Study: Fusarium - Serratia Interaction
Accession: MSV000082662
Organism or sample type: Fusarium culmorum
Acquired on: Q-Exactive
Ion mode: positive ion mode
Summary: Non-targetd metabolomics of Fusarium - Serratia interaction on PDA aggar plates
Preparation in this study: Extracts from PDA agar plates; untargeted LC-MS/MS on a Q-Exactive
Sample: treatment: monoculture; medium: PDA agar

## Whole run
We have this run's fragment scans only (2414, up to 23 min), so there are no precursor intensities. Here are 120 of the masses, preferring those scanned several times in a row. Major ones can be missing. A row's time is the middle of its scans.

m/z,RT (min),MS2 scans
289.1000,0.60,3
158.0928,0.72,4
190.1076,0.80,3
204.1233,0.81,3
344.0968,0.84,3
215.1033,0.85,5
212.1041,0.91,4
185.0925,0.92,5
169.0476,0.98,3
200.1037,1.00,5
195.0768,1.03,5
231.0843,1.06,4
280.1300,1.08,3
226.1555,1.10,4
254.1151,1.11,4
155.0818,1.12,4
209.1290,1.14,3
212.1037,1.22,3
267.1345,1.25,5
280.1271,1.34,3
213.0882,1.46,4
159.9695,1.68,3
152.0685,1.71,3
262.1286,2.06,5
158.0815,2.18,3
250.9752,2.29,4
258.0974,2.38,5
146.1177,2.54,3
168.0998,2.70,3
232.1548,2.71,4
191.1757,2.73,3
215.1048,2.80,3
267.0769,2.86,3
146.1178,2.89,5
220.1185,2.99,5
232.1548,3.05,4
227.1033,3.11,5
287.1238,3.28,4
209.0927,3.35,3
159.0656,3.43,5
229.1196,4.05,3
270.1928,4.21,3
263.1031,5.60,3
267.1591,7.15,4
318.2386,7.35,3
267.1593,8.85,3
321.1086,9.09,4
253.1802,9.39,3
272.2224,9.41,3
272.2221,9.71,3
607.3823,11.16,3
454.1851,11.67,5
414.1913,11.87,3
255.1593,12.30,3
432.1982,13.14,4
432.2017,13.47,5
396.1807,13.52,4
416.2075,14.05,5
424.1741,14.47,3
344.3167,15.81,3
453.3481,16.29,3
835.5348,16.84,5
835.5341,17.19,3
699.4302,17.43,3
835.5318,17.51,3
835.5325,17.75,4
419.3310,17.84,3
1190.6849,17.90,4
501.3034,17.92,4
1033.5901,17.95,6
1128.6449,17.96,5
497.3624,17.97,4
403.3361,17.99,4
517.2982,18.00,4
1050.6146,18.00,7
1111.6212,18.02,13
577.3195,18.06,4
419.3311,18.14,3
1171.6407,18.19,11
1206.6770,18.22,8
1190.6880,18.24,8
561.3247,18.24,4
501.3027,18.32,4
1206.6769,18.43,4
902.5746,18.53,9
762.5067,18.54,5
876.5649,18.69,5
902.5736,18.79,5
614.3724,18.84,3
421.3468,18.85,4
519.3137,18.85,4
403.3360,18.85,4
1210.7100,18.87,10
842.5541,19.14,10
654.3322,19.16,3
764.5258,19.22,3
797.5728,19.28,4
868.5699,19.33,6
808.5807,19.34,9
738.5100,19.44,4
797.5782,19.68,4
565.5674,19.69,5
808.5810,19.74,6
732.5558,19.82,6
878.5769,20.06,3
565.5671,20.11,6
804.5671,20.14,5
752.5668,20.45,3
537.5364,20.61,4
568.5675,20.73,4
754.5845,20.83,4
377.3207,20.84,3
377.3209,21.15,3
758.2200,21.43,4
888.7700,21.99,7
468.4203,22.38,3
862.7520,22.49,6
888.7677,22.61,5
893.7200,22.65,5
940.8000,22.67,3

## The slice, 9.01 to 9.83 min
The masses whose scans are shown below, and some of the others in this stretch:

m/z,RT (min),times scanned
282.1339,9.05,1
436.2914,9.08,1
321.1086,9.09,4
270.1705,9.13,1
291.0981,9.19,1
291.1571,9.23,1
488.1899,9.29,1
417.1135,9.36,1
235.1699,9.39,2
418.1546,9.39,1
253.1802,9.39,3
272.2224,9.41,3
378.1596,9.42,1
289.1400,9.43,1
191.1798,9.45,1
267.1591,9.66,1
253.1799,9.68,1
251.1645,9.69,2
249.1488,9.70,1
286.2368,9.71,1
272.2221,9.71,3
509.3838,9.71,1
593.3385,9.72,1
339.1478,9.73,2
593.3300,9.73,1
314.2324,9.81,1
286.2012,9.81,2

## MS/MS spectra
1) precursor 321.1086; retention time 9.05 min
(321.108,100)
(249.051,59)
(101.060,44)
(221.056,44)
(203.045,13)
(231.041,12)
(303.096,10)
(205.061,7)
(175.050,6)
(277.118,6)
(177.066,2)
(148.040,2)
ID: Fragments: 249.051 C11H9N2O5+, 231.041 C11H7N2O4+, 221.056 C10H9N2O4+, 205.061 C10H9N2O3+, 203.045 C10H7N2O3+, 101.060 C5H9O2+. Likely formula C15H16N2O6 ([M+H]+, ion C15H17N2O6+).

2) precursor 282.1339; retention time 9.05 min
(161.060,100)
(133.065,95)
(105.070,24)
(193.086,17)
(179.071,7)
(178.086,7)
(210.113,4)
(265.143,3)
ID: Assigned ions: 193.086 C11H13O3+, 161.060 C10H9O2+, 133.065 C9H9O+, 105.070 C8H9+. Tentative composition C14H20NO5+.

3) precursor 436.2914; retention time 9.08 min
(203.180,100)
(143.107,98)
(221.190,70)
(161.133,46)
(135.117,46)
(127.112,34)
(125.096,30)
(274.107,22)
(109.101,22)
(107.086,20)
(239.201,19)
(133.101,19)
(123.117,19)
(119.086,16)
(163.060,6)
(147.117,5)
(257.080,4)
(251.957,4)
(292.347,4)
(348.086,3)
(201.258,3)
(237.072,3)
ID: Fragment formulas: 203.180 C15H23+, 143.107 C8H15O2+. Likely formula C21H38O8 ([M+NH4]+, ion C21H42NO8+).

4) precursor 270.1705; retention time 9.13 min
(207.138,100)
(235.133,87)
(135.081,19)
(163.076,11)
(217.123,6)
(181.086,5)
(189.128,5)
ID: Fragments: 235.133 C14H19O3+, 207.138 C13H19O2+. Likely formula C14H20O4 ([M+NH4]+, ion C14H24NO4+).

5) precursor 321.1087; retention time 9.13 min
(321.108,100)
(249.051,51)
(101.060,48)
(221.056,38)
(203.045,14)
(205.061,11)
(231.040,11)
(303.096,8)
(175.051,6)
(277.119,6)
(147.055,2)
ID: Fragment formulas: 249.051 C11H9N2O5+, 221.056 C10H9N2O4+, 101.060 C5H9O2+. Likely formula C15H16N2O6 ([M+H]+, ion C15H17N2O6+).

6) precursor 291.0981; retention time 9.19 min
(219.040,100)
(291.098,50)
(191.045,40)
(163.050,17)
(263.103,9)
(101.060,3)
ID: Assigned product ions: 219.040 C10H7N2O4+, 191.045 C9H7N2O3+, 163.050 C8H7N2O2+. Tentative composition C14H15N2O5+.

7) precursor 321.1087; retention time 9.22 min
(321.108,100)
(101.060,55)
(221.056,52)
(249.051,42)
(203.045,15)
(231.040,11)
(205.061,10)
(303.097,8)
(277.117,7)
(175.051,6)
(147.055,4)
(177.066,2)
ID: Assigned product ions: 249.051 C11H9N2O5+, 221.056 C10H9N2O4+, 203.045 C10H7N2O3+, 101.060 C5H9O2+. Likely formula C15H16N2O6 ([M+H]+, ion C15H17N2O6+). Class: Pyridines and derivatives.

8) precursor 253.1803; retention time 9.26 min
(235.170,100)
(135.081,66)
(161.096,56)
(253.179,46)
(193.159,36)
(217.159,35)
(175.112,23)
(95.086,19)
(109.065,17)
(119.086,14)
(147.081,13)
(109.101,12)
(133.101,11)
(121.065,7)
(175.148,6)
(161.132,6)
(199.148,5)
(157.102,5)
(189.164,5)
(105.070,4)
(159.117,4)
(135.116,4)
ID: Assigned ions: 235.170 C15H23O2+, 193.159 C13H21O+, 135.081 C9H11O+. Likely formula C15H24O3 ([M+H]+, ion C15H25O3+).

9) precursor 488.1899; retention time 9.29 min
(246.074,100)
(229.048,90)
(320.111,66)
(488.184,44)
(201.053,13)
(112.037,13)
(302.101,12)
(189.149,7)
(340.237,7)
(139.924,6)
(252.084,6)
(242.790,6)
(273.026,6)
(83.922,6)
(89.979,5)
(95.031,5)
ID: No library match. Tentative formulas, best first: C23H31NNaO9+, score 0.50.

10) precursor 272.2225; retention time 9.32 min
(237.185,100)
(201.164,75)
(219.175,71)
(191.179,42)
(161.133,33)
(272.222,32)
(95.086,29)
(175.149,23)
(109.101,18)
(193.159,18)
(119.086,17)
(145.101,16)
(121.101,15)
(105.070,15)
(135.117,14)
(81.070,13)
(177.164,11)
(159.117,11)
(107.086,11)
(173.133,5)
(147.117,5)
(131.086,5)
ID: Fragments: 237.185 C15H25O2+, 219.175 C15H23O+, 201.164 C15H21+. The ion is C15H30NO3+.

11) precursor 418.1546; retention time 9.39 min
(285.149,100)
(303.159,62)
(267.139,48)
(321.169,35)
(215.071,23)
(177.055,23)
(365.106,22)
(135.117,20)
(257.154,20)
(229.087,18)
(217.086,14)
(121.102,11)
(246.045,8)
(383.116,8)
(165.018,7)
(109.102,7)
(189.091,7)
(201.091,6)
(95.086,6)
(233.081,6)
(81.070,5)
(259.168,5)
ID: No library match. No formula scored well. Fragments with one fitting formula: 135.117 C10H15+, 121.102 C9H13+, 109.102 C8H13+, 95.086 C7H11+, 81.070 C6H9+.

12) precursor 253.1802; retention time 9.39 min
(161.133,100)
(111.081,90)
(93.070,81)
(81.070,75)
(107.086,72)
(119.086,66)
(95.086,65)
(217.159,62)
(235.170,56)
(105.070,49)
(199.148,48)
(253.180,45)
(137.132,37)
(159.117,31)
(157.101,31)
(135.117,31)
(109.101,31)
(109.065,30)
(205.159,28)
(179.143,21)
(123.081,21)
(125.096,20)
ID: Assigned ions: 161.133 C12H17+, 111.081 C7H11O+, 93.070 C7H9+, 81.070 C6H9+. The ion is C15H25O3+.

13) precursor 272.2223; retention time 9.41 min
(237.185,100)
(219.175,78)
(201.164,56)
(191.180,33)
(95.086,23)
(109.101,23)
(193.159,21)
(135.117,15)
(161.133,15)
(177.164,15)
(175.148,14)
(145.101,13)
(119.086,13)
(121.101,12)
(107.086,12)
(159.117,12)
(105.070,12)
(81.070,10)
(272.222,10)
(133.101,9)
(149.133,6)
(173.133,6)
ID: Fragments: 237.185 C15H25O2+, 219.175 C15H23O+, 201.164 C15H21+. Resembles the [M+NH4]+ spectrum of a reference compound (C=CC(C)(O)CCC=C(C)C1CC=C(C)C(=O)O1, m/z 268.1907); the precursor differs by +H4. Likely C15H26O3, observed as [M+NH4]+. The scaffold is a hypothesis.

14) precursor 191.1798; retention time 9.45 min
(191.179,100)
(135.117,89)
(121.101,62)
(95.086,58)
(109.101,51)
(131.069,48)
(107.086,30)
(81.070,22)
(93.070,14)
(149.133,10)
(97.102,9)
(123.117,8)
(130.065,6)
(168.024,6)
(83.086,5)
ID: Assigned ions: 135.117 C10H15+, 121.101 C9H13+. The ion is C14H23+.

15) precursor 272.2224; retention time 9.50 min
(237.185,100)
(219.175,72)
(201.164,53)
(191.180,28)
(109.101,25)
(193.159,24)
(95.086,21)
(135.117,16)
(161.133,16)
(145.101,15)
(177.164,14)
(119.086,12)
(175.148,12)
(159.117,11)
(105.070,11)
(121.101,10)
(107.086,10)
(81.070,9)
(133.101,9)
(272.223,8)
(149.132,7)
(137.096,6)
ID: Assigned product ions: 237.185 C15H25O2+, 219.175 C15H23O+, 201.164 C15H21+, 191.180 C14H23+. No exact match. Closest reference: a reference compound, C=CC(C)(O)CCC=C(C)C1CC=C(C)C(=O)O1 ([M+NH4]+ 268.1907), shifted by +4.0313 (+H4). So [M+NH4]+ of C15H26O3. The scaffold is a hypothesis.

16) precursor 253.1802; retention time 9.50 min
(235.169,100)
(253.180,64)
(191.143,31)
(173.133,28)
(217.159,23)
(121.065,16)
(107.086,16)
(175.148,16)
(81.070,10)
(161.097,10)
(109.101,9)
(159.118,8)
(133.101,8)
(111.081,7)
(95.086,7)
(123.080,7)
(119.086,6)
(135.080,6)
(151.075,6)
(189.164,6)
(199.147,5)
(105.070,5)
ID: Fragments: 235.169 C15H23O2+, 191.143 C13H19O+. The ion is C15H25O3+.

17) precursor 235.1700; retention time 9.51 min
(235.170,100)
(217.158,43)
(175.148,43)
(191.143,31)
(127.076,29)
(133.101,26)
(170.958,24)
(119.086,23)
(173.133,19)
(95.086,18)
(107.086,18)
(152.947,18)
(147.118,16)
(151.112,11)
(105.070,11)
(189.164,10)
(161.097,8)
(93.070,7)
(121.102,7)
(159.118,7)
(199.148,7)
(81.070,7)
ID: This mass peaks at the same time as that of scan 8, and the two masses fit one molecule, C15H24O3, as [M+H]+ there and [M+H-H2O]+ here. So this ion is probably C15H23O2+.

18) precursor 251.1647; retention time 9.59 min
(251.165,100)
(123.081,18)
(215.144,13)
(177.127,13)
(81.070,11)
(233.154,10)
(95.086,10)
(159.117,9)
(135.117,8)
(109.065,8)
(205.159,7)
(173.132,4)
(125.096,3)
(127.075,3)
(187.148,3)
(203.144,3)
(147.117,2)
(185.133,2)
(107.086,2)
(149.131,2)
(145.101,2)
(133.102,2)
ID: Assigned product ions: 215.144 C15H19O+, 177.127 C12H17O+, 123.081 C8H11O+. Likely formula C15H22O3 ([M+H]+, ion C15H23O3+).

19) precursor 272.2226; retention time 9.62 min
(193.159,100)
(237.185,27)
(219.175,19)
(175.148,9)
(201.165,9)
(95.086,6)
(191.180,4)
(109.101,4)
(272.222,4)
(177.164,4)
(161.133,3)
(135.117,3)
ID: Likely formula C15H26O3 ([M+NH4]+, ion C15H30NO3+).

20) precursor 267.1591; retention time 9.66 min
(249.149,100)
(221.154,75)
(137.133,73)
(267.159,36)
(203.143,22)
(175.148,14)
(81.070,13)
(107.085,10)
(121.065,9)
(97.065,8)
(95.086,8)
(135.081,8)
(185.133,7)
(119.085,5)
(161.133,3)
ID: Assigned ions: 249.149 C15H21O3+, 221.154 C14H21O2+, 203.143 C14H19O+, 175.148 C13H19+, 137.133 C10H17+, 81.070 C6H9+. Likely formula C15H22O4 ([M+H]+, ion C15H23O4+).
Candidates for C15H22O4 [M+H]+, with the chance of each: CC(C(=O)O)=C1CCC2(C)CCC(O)C(C)C2C1=O (0.11); CC1(C)C2CCC1(C)C(C=C(CC(=O)O)C(=O)O)C2 (0.04); not listed (0.85)

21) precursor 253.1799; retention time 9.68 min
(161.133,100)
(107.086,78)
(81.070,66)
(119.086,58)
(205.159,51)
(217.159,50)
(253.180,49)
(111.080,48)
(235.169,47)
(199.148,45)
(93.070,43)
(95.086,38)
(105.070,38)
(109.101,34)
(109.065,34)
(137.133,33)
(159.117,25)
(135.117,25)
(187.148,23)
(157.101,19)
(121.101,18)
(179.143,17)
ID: Fragments: 161.133 C12H17+, 107.086 C8H11+, 81.070 C6H9+. The ion is C15H25O3+.

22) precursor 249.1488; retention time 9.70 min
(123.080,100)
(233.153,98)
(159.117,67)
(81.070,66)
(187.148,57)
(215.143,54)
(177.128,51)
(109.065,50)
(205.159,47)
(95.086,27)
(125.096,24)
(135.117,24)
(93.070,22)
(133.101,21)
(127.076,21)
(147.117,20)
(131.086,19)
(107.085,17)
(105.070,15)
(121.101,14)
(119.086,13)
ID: Peaks explained: 159.117 C12H15+, 123.080 C8H11O+. The ion is C15H21O3+.

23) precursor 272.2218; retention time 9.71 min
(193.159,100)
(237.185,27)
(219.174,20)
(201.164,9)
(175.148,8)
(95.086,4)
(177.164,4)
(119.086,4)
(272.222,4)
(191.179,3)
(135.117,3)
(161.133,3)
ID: Fragment formulas: 237.185 C15H25O2+, 219.174 C15H23O+, 201.164 C15H21+, 193.159 C13H21O+, 175.148 C13H19+, 95.086 C7H11+. The ion is C15H30NO3+.

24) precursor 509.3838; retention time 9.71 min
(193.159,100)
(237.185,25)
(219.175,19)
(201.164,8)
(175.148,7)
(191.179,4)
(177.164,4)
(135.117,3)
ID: Elutes with scan 19, and together they fit one molecule, C15H26O3, as [M+NH4]+ there and [2M+H]+ here. So this ion is probably C30H53O6+.

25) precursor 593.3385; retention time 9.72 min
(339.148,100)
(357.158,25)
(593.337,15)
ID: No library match. Tentative formulas, best first: C29H55O8P2+, score 0.10; C38H45N2O4+, score 0.09.

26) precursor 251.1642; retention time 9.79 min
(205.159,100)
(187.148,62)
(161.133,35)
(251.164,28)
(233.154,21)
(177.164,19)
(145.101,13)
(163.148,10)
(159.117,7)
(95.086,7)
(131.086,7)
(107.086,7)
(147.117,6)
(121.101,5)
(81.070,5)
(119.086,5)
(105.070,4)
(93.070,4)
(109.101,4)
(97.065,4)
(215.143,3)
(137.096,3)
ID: Assigned ions: 233.154 C15H21O2+, 205.159 C14H21O+, 187.148 C14H19+, 161.133 C12H17+. The ion is C15H23O3+.

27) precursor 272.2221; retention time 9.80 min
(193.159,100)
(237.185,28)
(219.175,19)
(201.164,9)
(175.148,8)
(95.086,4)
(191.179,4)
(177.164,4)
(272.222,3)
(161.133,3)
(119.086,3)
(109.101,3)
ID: Assigned product ions: 237.185 C15H25O2+, 219.175 C15H23O+, 201.164 C15H21+, 193.159 C13H21O+, 175.148 C13H19+, 95.086 C7H11+. The ion is C15H30NO3+.

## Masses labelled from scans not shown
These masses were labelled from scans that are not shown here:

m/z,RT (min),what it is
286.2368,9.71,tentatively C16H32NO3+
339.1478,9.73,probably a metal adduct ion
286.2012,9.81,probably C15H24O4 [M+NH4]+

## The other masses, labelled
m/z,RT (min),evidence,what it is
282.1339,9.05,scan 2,tentatively C14H20NO5+
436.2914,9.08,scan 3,probably C21H38O8 [M+NH4]+
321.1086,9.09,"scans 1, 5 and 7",probably C15H16N2O6 [M+H]+
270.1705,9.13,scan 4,probably C14H20O4 [M+NH4]+
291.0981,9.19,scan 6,tentatively C14H15N2O5+
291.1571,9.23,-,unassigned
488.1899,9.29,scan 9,unassigned
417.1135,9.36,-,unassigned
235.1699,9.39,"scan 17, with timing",probably [M+H-H2O]+ of the molecule that gives 253.1802 (C15H24O3)
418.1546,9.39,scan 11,unassigned
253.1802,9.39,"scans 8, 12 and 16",probably C15H24O3 [M+H]+
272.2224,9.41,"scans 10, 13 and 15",probably C15H26O3 [M+NH4]+
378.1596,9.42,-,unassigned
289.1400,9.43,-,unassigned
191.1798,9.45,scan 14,C14H23+
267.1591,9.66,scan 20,probably C15H22O4 [M+H]+
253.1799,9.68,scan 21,C15H25O3+
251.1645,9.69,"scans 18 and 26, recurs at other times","probably C15H22O3 [M+H]+ (perhaps background, or a peak's tail)"
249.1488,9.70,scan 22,C15H21O3+
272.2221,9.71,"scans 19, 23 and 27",probably C15H26O3 [M+NH4]+
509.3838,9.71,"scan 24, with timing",probably [2M+H]+ of the molecule that gives 272.2221 (C15H26O3)
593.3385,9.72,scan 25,unassigned
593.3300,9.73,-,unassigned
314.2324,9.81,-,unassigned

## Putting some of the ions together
- At 9.39 min, 2 masses probably come from one molecule, C15H24O3: 253.1802 [M+H]+ and 235.1699 [M+H-H2O]+.
- At 9.71 min, 2 masses probably come from one molecule, C15H26O3: 272.2221 [M+NH4]+ and 509.3838 [2M+H]+.